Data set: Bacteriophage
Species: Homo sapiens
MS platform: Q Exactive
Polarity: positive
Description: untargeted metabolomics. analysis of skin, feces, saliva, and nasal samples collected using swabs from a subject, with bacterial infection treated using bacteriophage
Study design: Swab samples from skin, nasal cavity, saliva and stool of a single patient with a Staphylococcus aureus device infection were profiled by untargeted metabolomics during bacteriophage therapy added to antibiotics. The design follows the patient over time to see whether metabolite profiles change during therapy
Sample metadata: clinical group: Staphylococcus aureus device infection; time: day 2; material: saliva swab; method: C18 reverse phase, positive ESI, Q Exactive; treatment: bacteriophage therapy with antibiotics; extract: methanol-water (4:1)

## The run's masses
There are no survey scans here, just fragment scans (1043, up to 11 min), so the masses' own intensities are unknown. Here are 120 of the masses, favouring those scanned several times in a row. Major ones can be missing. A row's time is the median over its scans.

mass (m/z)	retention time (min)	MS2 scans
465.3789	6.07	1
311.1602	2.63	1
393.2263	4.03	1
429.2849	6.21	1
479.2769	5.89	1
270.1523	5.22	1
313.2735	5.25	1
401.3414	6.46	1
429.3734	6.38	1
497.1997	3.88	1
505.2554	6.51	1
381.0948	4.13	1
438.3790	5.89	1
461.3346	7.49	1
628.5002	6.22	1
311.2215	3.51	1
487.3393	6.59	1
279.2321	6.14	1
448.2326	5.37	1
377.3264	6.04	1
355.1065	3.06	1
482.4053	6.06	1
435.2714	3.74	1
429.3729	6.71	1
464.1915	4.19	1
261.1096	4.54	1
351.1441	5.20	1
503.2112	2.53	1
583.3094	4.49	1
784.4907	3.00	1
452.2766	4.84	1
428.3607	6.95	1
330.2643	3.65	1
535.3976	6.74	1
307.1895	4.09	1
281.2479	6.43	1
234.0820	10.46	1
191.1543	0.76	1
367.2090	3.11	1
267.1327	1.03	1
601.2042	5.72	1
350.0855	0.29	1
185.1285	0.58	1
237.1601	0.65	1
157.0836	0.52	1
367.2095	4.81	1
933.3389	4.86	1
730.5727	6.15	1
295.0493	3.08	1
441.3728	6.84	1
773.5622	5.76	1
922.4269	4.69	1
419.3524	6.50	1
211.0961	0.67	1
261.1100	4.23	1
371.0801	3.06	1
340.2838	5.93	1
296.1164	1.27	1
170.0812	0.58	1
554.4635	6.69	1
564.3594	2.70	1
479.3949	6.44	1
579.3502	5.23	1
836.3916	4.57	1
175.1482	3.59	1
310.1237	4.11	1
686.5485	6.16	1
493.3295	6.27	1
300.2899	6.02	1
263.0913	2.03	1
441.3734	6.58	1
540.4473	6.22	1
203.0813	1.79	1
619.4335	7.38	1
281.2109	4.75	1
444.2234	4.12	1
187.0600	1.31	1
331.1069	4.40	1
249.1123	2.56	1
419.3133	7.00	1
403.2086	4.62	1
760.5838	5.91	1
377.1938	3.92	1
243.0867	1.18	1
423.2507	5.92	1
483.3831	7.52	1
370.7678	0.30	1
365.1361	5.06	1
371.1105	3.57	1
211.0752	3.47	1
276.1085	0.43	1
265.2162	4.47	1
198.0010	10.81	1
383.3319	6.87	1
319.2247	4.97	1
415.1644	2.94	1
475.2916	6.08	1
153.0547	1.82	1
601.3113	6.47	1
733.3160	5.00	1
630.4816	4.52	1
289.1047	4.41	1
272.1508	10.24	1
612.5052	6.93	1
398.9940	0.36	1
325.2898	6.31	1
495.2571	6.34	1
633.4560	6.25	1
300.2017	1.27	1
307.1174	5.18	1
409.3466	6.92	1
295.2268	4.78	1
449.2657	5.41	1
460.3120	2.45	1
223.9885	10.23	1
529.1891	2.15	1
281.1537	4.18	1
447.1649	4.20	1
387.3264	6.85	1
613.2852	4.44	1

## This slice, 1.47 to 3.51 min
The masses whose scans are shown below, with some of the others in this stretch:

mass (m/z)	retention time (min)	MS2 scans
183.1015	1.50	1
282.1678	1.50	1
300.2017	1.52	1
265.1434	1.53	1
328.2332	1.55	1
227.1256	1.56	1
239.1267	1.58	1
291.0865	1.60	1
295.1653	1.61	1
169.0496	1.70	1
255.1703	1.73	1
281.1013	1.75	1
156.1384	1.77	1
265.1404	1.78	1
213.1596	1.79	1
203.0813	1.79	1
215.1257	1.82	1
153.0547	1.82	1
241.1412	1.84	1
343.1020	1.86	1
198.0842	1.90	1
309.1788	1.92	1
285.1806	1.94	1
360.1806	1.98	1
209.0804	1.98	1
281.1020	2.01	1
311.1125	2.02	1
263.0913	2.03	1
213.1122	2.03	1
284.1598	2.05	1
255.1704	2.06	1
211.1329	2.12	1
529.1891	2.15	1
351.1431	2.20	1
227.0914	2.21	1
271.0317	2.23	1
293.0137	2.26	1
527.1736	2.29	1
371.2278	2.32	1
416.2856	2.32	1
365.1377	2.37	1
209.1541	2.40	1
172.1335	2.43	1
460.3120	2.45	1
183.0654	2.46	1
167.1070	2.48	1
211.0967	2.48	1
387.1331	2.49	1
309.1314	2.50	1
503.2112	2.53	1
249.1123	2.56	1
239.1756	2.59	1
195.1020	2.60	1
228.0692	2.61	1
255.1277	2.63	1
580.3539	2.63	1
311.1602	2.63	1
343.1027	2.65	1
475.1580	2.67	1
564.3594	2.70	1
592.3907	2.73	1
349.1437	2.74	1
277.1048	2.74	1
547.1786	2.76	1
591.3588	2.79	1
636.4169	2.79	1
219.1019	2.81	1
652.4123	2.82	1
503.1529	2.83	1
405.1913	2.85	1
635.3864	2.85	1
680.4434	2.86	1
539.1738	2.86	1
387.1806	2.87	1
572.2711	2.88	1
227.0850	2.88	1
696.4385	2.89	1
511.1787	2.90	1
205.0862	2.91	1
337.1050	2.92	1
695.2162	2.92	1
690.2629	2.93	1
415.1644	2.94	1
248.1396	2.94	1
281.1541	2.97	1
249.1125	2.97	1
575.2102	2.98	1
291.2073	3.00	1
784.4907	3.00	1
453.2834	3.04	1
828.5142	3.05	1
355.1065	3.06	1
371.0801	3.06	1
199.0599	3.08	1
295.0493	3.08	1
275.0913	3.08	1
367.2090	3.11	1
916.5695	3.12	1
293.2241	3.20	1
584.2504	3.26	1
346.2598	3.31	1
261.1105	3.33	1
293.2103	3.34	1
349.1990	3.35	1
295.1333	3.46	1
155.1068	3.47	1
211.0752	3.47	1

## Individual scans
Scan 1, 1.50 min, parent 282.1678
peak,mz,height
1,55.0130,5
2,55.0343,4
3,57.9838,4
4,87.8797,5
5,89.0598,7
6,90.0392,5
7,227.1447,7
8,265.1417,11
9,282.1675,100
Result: Ion formula C13H25NNaO4+; adduct and structure open. Another ion of the same compound would help confirm this.

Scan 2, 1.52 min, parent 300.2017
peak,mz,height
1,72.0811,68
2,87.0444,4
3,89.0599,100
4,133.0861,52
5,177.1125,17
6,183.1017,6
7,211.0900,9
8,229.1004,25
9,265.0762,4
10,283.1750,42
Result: Ion formula C12H30NO7+; adduct and structure open. (p = 1.00).
Peaks: 283.1750 = C12H27O7+ loss of NH3; 183.1017 = C10H15O3+; 133.0861 = C6H13O3+; 89.0599 = C4H9O2+; 87.0444 = C4H7O2+

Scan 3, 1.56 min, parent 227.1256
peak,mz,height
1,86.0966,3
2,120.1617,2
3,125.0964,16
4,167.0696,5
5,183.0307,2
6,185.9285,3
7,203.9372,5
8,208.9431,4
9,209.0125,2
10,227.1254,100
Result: Small ions: 86.0966 C5H12N+. Often a marker: 86.0966 (leucine or isoleucine immonium); isomers are possible.

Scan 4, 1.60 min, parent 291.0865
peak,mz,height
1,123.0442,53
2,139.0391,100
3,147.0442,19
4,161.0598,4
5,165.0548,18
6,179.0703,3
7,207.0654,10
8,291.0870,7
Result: Putatively epicatechin (C15H14O6, [M+H]+): Oc1cc(C2Oc3cc(O)cc(O)c3CC2O)ccc1O The isomer 3`,4,4`,5,7-Pentahydroxyflavan (Oc1cc(O)c2c(c1)OC(c1ccc(O)c(O)c1)CC2O) fits about as well.
Peaks: 291.0870 = C15H15O6+ (precursor); 207.0654 = C11H11O4+ loss of C4H4O2; 179.0703 = C10H11O3+; 165.0548 = C9H9O3+; 161.0598 = C10H9O2+; 147.0442 = C9H7O2+; 139.0391 = C7H7O3+; 123.0442 = C7H7O2+

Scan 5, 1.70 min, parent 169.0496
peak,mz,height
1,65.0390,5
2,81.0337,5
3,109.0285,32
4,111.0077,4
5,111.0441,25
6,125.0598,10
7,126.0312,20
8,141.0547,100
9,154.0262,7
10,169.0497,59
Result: Ion formula C8H9O4+; adduct and structure open. (p = 1.00).
Peaks: 169.0497 = C8H9O4+ (precursor); 141.0547 = C7H9O3+ loss of CO; 126.0312 = C6H6O3+•; 125.0598 = C7H9O2+ loss of CO2; 111.0441 = C6H7O2+ loss of C2H2O2; 111.0077 = C5H3O3+ loss of C3H6O; 109.0285 = C6H5O2+ loss of C2H4O2; 81.0337 = C5H5O+ loss of C3H4O3; 65.0390 = C5H5+

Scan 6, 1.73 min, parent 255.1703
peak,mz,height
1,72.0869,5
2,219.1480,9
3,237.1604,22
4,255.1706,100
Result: Best ion formula, uncertain: C13H23N2O3+. (p = 0.82).
Peaks: 255.1706 = C13H23N2O3+ (precursor); 237.1604 = C13H21N2O2+ loss of H2O

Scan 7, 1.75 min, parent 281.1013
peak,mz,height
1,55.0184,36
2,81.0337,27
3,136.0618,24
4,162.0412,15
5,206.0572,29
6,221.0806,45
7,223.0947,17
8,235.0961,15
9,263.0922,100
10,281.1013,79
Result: Best formula C14H16O6 as [M+H]+; not identified further.
Peaks: 281.1013 = C14H17O6+ (precursor); 263.0922 = C14H15O5+ loss of H2O; 235.0961 = C13H15O4+ loss of CH2O2; 221.0806 = C12H13O4+ loss of C2H4O2; 206.0572 = C11H10O4+•; 81.0337 = C5H5O+; 55.0184 = C3H3O+

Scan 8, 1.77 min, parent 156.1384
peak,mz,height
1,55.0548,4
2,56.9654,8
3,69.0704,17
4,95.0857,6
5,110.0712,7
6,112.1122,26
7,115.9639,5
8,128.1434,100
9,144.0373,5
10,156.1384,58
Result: Ion C9H18NO+, likely [M+H]+ of C9H17NO; structure open. (p = 0.71).
Peaks: 156.1384 = C9H18NO+ (precursor); 128.1434 = C8H18N+ loss of CO; 112.1122 = C7H14N+ loss of C2H4O; 95.0857 = C7H11+ loss of C2H7NO; 69.0704 = C5H9+ loss of C4H9NO

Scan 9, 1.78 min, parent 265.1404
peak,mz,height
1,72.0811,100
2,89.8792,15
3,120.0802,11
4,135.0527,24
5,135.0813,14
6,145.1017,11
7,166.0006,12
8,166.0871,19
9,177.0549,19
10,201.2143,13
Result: Small ions: 72.0811 C4H10N+.

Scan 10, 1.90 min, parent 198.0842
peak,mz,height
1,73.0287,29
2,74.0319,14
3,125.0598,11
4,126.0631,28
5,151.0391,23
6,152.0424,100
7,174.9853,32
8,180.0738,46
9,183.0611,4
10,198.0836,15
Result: Ion formula C10H13O4+; adduct and structure open. The selected precursor is its M+1 isotope peak.

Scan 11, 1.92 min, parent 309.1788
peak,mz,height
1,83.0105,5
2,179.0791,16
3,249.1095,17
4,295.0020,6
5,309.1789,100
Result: Best ion formula, uncertain: C14H26N2NaO4+. (p = 0.89).
Peaks: 309.1789 = C14H26N2NaO4+ (precursor); 249.1095 = C12H18NaO4+ loss of C2H8N2; 179.0791 = C7H12N2NaO2+; 83.0105 = C2H4NaO2+

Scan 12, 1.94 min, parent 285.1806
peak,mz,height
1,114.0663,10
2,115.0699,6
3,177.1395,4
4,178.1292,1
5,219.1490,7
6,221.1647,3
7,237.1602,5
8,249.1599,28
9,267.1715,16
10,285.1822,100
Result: Ion formula C14H25N2O4+; adduct and structure open. This scan alone may not settle the call. (p = 0.91).
Peaks: 285.1822 = C14H25N2O4+ (precursor); 267.1715 = C14H23N2O3+ loss of H2O; 249.1599 = C14H21N2O2+ loss of 2 H2O; 237.1602 = C13H21N2O2+ loss of CH4O2; 221.1647 = C13H21N2O+ loss of CH2O2 + H2O; 219.1490 = C13H19N2O+; 177.1395 = C11H17N2+

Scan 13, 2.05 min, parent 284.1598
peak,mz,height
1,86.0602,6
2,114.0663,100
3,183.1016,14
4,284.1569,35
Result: Small ions: 114.0663 C4H8N3O+, 86.0602 C4H8NO+. Candidate ion formulas, none certain: C13H22N3O4+, score 0.32.

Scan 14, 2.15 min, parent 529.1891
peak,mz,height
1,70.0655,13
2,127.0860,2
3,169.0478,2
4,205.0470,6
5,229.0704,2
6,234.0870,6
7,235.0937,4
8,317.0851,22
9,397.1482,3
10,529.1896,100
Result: Mass differences fit C5H8O4 to 397.1482. Small ions: 70.0655 C4H8N+. Often a marker: 70.0655 (proline immonium); isomers are possible.

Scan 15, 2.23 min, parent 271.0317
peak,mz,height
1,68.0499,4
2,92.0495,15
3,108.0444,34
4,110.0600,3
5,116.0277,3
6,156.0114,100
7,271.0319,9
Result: Neutral formula C9H10N4O2S2 ([M+H]+); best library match sulfamethizole, SMILES Cc1nnc(NS(=O)(=O)c2ccc(N)cc2)s1. Isomers are not excluded.
Peaks: 271.0319 = C9H11N4O2S2+ (precursor); 156.0114 = C6H6NO2S+ (*S(=O)(=O)c1ccc(N)cc1); 116.0277 = C3H6N3S+; 110.0600 = C6H8NO+; 108.0444 = C6H6NO+; 92.0495 = C6H6N+ (*c1ccc(N)cc1)

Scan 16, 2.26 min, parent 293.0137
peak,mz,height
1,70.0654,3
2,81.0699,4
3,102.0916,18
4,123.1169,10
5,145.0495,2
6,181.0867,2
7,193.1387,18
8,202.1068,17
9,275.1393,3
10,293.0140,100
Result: Comes out with scan 15, and together they fit one molecule, C9H10N4O2S2, as [M+H]+ there and [M+Na]+ here. The ion is then C9H10N4NaO2S2+.

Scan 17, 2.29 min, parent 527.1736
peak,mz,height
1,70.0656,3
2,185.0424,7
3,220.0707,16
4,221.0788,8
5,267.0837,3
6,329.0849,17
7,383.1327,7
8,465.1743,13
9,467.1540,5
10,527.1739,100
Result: Mass differences fit C2H4O2 to 467.1540. Small ions: 70.0656 C4H8N+. Often a marker: 70.0656 (proline immonium); isomers are possible.

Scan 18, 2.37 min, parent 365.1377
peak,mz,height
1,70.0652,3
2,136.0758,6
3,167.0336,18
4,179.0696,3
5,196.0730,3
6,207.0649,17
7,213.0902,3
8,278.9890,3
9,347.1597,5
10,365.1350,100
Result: Small ions: 136.0758 C8H10NO+, 70.0652 C4H8N+. Often a marker: 136.0758 (tyrosine immonium), 70.0652 (proline immonium); isomers are possible. Candidate ion formulas, none certain: C14H25N2O7S+, score 0.13.

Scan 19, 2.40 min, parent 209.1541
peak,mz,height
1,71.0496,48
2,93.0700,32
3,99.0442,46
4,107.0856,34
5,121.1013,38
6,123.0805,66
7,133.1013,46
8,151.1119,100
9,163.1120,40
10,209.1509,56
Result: Ion C13H21O2+, likely [M+H]+ of C13H20O2; structure open. (p = 0.79).
Possible structures for C13H20O2 [M+H]+ (probability): CC(=O)C=CC12OC1(C)CCCC2(C)C (15%); 3,5,5-trimethyl-4-(3-oxobutyl)cyclohex-2-en-1-one, CC(=O)CCC1C(C)=CC(=O)CC1(C)C (9%); other (76%)
Peaks: 163.1120 = C11H15O+ loss of C2H6O; 151.1119 = C10H15O+ loss of C3H6O; 133.1013 = C10H13+ loss of C3H8O2; 123.0805 = C8H11O+ loss of C5H10O; 121.1013 = C9H13+ loss of C4H8O2; 107.0856 = C8H11+; 99.0442 = C5H7O2+; 93.0700 = C7H9+; 71.0496 = C4H7O+

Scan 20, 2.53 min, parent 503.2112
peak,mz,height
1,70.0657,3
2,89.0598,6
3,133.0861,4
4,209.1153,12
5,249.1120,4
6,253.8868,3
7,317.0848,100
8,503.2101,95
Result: Small ions: 89.0598 C4H9O2+. Candidate ion formulas, none certain: C22H32N4NaO8+, score 0.08.

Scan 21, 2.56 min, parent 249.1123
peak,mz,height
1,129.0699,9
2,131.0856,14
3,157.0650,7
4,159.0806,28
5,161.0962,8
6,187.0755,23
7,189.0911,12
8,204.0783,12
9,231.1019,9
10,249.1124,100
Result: Ion formula C14H17O4+; adduct and structure open. (p = 1.00).
Peaks: 249.1124 = C14H17O4+ (precursor); 231.1019 = C14H15O3+ loss of H2O; 204.0783 = C12H12O3+•; 189.0911 = C12H13O2+ loss of C2H4O2; 187.0755 = C12H11O2+ loss of C2H6O2; 161.0962 = C11H13O+ loss of C3H4O3; 159.0806 = C11H11O+ loss of C3H6O3; 157.0650 = C11H9O+ loss of C3H8O3; 131.0856 = C10H11+; 129.0699 = C10H9+

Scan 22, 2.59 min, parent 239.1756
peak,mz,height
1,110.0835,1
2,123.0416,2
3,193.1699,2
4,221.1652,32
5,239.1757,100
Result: Ion C13H23N2O2+, likely [M+H]+ of C13H22N2O2; structure open. (p = 0.87).
Peaks: 239.1757 = C13H23N2O2+ (precursor); 221.1652 = C13H21N2O+ loss of H2O; 193.1699 = C12H21N2+ loss of CH2O2

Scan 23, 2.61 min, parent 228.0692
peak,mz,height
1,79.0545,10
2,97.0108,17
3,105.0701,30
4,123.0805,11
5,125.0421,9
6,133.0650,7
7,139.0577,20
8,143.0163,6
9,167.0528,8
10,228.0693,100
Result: Best ion formula, uncertain: C10H14NO3S+. (p = 0.76).
Peaks: 228.0693 = C10H14NO3S+ (precursor); 167.0528 = C9H11OS+ loss of CH3NO2; 143.0163 = C6H7O2S+ loss of C4H7NO; 139.0577 = C8H11S+ loss of C2H3NO3; 133.0650 = C9H9O+ loss of CH5NO2S; 125.0421 = C7H9S+; 123.0805 = C8H11O+; 105.0701 = C8H9+; 97.0108 = C5H5S+; 79.0545 = C6H7+

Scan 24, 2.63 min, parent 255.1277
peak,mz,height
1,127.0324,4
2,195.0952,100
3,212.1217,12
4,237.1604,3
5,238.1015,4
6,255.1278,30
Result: Ion C11H19N4OS+, likely [M+H]+ of C11H18N4OS; structure open. (p = 0.83).
Possible structures for C11H18N4OS [M+H]+ (probability): CCCC1(NC(N)=O)CCc2nc(N)sc2C1 (in silico) (11%); other (89%)
Peaks: 255.1278 = C11H19N4OS+ (precursor); 238.1015 = C11H16N3OS+ loss of NH3; 212.1217 = C10H18N3S+ loss of HNCO; 195.0952 = C10H15N2S+ loss of CH4N2O; 127.0324 = C5H7N2S+

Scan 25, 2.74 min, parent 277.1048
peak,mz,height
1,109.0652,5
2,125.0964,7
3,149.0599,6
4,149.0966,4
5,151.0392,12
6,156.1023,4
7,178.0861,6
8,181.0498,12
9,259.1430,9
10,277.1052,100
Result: Small ions: 156.1023 C8H14NO2+, 149.0966 C10H13O+, 125.0964 C8H13O+, 109.0652 C7H9O+.

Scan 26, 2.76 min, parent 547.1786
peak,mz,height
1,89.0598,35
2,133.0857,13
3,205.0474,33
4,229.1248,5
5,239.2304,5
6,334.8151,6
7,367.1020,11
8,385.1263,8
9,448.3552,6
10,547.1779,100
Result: Ion C25H32NaO12+, likely [M+Na]+ of C25H32O12; structure open. (p = 0.87).
Possible structures for C25H32O12 [M+Na]+ (probability): COc1cc(C2Oc3cc(CCCO)cc(OC4OC(CO)C(O)C(O)C4O)c3OC2CO)ccc1O (8%); COc1cc(C2Oc3cc(CCCO)cc(O)c3OC2CO)ccc1OC1OC(CO)C(O)C(O)C1O (7%); other (85%)
Peaks: 547.1779 = C25H32NaO12+ (precursor); 385.1263 = C19H22NaO7+; 367.1020 = C17H19O9+; 205.0474 = C9H10NaO4+; 133.0857 = C6H13O3+; 89.0598 = C4H9O2+

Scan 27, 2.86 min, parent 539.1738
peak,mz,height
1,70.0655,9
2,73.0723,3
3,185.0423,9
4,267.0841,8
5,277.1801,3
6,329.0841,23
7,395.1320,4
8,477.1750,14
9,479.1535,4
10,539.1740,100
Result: Mass differences fit C2H4O2 to 479.1535. Small ions: 70.0655 C4H8N+. Often a marker: 70.0655 (proline immonium); isomers are possible.

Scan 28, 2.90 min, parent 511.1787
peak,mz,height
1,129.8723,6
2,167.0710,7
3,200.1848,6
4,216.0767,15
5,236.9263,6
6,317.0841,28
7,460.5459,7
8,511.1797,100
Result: Ion C22H32NaO12+, likely [M+Na]+ of C22H32O12; structure open. (p = 0.81).
Possible structures for C22H32O12 [M+Na]+ (probability): CC=Cc1cc(OC)c(OC2OC(COC3OCC(O)C(O)C3O)C(O)C(O)C2O)c(OC)c1 (14%); other (86%)
Peaks: 511.1797 = C22H32NaO12+ (precursor); 317.0841 = C11H18NaO9+; 216.0767 = C11H13NaO3+•; 167.0710 = C9H11O3+

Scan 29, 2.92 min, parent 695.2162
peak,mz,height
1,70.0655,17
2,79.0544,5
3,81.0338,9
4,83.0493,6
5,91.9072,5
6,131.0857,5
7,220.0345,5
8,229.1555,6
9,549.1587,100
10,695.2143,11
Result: Mass differences fit C6H10O4 to 549.1587. Small ions: 131.0857 C10H11+, 83.0493 C5H7O+, 81.0338 C5H5O+, 70.0655 C4H8N+. Often a marker: 70.0655 (proline immonium); isomers are possible.

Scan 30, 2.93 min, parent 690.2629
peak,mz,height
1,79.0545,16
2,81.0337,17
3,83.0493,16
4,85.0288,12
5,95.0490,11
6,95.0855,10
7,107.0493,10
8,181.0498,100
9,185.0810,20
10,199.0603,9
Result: Best ion formula, uncertain: C30H44NO17+. This scan alone may not settle the call. (p = 0.59).
Peaks: 199.0603 = C9H11O5+; 185.0810 = C9H13O4+; 181.0498 = C9H9O4+; 107.0493 = C7H7O+; 95.0855 = C7H11+; 95.0490 = C6H7O+; 85.0288 = C4H5O2+; 83.0493 = C5H7O+; 81.0337 = C5H5O+; 79.0545 = C6H7+

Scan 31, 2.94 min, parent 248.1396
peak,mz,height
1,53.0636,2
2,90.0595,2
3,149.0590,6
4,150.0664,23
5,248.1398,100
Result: Ion C13H18N3O2+, likely [M+H]+ of C13H17N3O2; structure open. (p = 0.85).
Possible structures for C13H17N3O2 [M+H]+ (probability): 5-amino-3-(2-ethylbutanoyl)-1H-benzimidazol-2-one, CCC(CC)C(=O)n1c(=O)[nH]c2ccc(N)cc21 (7%); 6-amino-3-(2-ethylbutanoyl)-1H-benzimidazol-2-one, CCC(CC)C(=O)n1c(=O)[nH]c2cc(N)ccc21 (4%); other (89%)
Peaks: 248.1398 = C13H18N3O2+ (precursor); 150.0664 = C7H8N3O+ loss of C6H10O; 149.0590 = C9H9O2+ loss of C4H9N3

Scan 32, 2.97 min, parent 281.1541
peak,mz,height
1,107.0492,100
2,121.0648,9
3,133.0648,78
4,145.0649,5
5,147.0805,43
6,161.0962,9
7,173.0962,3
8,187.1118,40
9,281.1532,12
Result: Ion formula C19H21O2+; adduct and structure open. (p = 0.98).
Peaks: 281.1532 = C19H21O2+ (precursor); 187.1118 = C13H15O+ loss of C6H6O; 161.0962 = C11H13O+; 147.0805 = C10H11O+; 145.0649 = C10H9O+; 133.0648 = C9H9O+; 121.0648 = C8H9O+; 107.0492 = C7H7O+

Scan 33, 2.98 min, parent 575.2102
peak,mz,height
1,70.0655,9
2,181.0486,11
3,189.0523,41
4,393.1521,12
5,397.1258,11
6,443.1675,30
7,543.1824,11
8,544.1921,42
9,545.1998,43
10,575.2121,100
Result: Mass differences fit CH2O to 545.1998, C5H8O4 to 443.1675. Small ions: 70.0655 C4H8N+. Often a marker: 70.0655 (proline immonium); isomers are possible.

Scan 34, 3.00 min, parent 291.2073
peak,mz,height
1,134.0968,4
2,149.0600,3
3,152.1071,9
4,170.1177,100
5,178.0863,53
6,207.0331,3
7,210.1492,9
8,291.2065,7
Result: Best ion formula, uncertain: C17H27N2O2+. (p = 0.81).
Peaks: 291.2065 = C17H27N2O2+ (precursor); 210.1492 = C12H20NO2+ loss of C5H7N; 178.0863 = C10H12NO2+; 170.1177 = C9H16NO2+; 152.1071 = C9H14NO+

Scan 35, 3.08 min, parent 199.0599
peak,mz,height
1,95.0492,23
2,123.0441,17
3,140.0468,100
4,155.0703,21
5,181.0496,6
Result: Neutral formula C9H10O5 ([M+H]+); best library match Syringic acid, SMILES COc1cc(C(=O)O)cc(OC)c1O.
Peaks: 181.0496 = C9H9O4+ loss of H2O; 155.0703 = C8H11O3+ loss of CO2; 140.0468 = C7H8O3+•; 123.0441 = C7H7O2+ loss of C2H4O3; 95.0492 = C6H7O+

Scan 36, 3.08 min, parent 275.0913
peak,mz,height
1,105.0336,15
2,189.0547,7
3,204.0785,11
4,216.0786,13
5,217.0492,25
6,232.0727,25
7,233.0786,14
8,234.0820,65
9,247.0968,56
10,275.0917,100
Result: Best ion formula, uncertain: C15H15O5+. The call may need more than this one scan. (p = 0.62).
Possible structures for C15H14O5 [M+H]+ (probability): phloretin, O=C(CCc1ccc(O)cc1)c1c(O)cc(O)cc1O (40%); other (60%)
Peaks: 275.0917 = C15H15O5+ (precursor); 247.0968 = C14H15O4+ loss of CO; 232.0727 = C13H12O4+•; 217.0492 = C12H9O4+ loss of C3H6O; 216.0786 = C13H12O3+•; 204.0785 = C12H12O3+•; 189.0547 = C11H9O3+ loss of C4H6O2; 105.0336 = C7H5O+

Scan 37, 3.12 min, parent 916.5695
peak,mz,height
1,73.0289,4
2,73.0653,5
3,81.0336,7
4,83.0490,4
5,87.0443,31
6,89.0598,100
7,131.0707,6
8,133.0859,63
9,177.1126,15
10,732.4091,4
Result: [M+NH4]+ of C40H82O21, probably OCCOCCOCCOCCOCCOCCOCCOCCOCCOCCOCCOCCOCCOCCOCCOCCOCCOCCOCCOCCO. (p = 0.75). Class: Organooxygen compounds.
Possible structures for C40H82O21 [M+NH4]+ (probability): OCCOCCOCCOCCOCCOCCOCCOCCOCCOCCOCCOCCOCCOCCOCCOCCOCCOCCOCCOCCO (75%); other (25%)
Peaks: 177.1126 = C8H17O4+ (*CCOCCOCCOCCO); 133.0859 = C6H13O3+ (*CCOCCOCCO); 131.0707 = C6H11O3+; 89.0598 = C4H9O2+ (*CCOCCO); 87.0443 = C4H7O2+; 83.0490 = C5H7O+; 81.0336 = C5H5O+; 73.0653 = C4H9O+; 73.0289 = C3H5O2+

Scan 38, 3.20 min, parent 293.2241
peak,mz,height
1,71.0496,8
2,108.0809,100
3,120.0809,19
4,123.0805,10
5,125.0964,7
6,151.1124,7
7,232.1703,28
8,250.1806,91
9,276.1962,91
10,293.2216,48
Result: Small ions: 151.1124 C10H15O+, 125.0964 C8H13O+, 123.0805 C8H11O+, 120.0809 C8H10N+, 108.0809 C7H10N+, 71.0496 C4H7O+. Often a marker: 120.0809 (phenylalanine immonium); isomers are possible.

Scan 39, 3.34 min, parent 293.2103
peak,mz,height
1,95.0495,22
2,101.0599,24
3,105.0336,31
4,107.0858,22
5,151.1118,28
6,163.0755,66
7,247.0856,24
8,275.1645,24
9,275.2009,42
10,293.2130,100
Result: Best ion formula, uncertain: C18H29O3+. (p = 0.80).
Peaks: 293.2130 = C18H29O3+ (precursor); 275.2009 = C18H27O2+ loss of H2O; 163.0755 = C10H11O2+; 151.1118 = C10H15O+; 107.0858 = C8H11+; 105.0336 = C7H5O+; 101.0599 = C5H9O2+; 95.0495 = C6H7O+

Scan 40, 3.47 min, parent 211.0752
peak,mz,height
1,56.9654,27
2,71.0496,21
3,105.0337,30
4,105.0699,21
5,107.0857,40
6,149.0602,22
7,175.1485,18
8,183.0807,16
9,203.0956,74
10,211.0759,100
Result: Best ion formula, uncertain: C14H11O2+. May be an in-source fragment.

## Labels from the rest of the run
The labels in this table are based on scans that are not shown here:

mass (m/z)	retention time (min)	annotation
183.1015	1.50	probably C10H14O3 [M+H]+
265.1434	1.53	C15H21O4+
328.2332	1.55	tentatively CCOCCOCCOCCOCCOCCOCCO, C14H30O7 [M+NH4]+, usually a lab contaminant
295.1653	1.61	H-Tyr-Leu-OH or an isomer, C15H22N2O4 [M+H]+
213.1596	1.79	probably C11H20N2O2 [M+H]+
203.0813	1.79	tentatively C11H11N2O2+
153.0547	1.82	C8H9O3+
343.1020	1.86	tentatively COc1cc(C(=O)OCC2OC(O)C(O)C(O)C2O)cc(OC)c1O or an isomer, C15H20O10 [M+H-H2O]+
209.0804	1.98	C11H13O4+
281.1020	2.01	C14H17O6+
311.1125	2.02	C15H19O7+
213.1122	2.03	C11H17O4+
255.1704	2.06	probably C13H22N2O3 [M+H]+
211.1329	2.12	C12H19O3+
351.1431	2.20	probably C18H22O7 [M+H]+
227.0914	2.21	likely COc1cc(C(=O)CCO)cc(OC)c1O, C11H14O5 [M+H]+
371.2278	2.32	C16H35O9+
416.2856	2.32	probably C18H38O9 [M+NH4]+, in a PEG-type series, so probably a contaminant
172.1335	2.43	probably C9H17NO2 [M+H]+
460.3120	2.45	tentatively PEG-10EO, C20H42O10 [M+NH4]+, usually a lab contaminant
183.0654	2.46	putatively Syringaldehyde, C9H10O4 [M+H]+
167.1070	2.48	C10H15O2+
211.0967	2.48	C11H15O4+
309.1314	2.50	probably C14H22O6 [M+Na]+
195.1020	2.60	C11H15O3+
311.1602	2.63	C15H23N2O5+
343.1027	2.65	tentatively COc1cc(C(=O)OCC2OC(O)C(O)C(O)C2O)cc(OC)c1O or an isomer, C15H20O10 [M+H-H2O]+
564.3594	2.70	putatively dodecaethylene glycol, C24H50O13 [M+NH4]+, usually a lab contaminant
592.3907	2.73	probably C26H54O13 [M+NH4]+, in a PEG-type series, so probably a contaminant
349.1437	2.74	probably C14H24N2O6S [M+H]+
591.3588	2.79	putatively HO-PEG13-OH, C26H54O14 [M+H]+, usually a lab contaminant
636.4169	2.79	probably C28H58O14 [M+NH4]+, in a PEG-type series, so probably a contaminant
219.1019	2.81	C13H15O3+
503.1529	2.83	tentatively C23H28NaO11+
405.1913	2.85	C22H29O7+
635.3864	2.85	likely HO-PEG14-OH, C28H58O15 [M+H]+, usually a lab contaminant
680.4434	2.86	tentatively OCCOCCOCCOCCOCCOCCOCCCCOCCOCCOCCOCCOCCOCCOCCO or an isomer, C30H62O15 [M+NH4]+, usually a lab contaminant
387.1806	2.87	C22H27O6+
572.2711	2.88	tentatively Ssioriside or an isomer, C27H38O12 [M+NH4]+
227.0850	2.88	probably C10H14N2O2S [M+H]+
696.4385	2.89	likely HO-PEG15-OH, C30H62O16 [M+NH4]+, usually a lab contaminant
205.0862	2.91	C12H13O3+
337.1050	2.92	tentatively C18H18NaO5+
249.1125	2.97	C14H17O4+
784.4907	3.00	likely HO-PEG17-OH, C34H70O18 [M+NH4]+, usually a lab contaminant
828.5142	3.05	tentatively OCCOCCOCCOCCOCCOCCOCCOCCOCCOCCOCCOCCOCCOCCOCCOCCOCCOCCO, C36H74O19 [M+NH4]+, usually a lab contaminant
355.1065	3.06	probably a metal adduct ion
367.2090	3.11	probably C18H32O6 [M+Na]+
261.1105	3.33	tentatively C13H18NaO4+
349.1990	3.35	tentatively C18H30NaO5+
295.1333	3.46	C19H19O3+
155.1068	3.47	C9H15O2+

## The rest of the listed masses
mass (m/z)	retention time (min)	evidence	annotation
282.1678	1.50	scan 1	probably C13H25NNaO4+
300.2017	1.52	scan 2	C12H30NO7+
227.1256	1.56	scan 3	unassigned
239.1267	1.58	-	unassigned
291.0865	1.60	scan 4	putatively epicatechin or an isomer, C15H14O6 [M+H]+
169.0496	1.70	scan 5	C8H9O4+
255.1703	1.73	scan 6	tentatively C13H23N2O3+
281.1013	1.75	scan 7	probably C14H16O6 [M+H]+
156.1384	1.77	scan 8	probably C9H17NO [M+H]+
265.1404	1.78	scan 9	unassigned
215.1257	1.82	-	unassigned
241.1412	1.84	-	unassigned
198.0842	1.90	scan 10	perhaps an isotope peak of C10H13O4+
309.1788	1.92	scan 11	tentatively C14H26N2NaO4+
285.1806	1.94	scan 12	probably C14H25N2O4+
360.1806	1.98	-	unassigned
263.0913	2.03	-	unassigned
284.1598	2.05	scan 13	unassigned
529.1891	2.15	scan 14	unassigned
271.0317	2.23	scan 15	putatively sulfamethizole, C9H10N4O2S2 [M+H]+, often an added standard
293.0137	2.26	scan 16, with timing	probably [M+Na]+ of the molecule that gives 271.0317 (putatively sulfamethizole), often an added standard
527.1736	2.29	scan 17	unassigned
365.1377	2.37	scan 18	unassigned
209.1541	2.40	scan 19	probably C13H20O2 [M+H]+
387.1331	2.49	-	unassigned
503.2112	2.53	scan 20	unassigned
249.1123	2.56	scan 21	C14H17O4+
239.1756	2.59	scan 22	probably C13H22N2O2 [M+H]+
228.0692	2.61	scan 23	tentatively C10H14NO3S+
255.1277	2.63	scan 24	probably C11H18N4OS [M+H]+
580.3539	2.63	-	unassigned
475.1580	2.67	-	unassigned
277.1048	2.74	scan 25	unassigned
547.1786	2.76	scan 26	probably C25H32O12 [M+Na]+
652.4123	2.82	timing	probably [M+NH4]+ of the molecule that gives 635.3864 (likely HO-PEG14-OH), usually a lab contaminant
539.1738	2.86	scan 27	unassigned
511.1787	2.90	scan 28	probably C22H32O12 [M+Na]+
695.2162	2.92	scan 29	unassigned
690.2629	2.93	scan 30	tentatively C30H44NO17+
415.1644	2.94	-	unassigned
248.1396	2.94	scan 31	probably C13H17N3O2 [M+H]+
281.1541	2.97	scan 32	C19H21O2+
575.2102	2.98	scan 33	unassigned
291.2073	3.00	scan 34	tentatively C17H27N2O2+
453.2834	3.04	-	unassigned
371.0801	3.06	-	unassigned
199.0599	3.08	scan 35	putatively Syringic acid, C9H10O5 [M+H]+
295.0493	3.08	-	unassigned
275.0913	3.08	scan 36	tentatively C15H15O5+
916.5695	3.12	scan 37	likely OCCOCCOCCOCCOCCOCCOCCOCCOCCOCCOCCOCCOCCOCCOCCOCCOCCOCCOCCOCCO, C40H82O21 [M+NH4]+, usually a lab contaminant
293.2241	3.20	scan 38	unassigned
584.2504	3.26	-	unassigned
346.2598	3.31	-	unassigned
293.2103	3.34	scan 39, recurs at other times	tentatively C18H29O3+ (perhaps background, or a peak's tail)
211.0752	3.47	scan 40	tentatively C14H11O2+

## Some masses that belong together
- At 2.23 min, 2 masses probably come from one molecule, putatively sulfamethizole (C9H10N4O2S2), often an added standard: 271.0317 [M+H]+ and 293.0137 [M+Na]+.
- At 2.85 min, 2 masses probably come from one molecule, likely HO-PEG14-OH (C28H58O15), usually a lab contaminant: 635.3864 [M+H]+ and 652.4123 [M+NH4]+.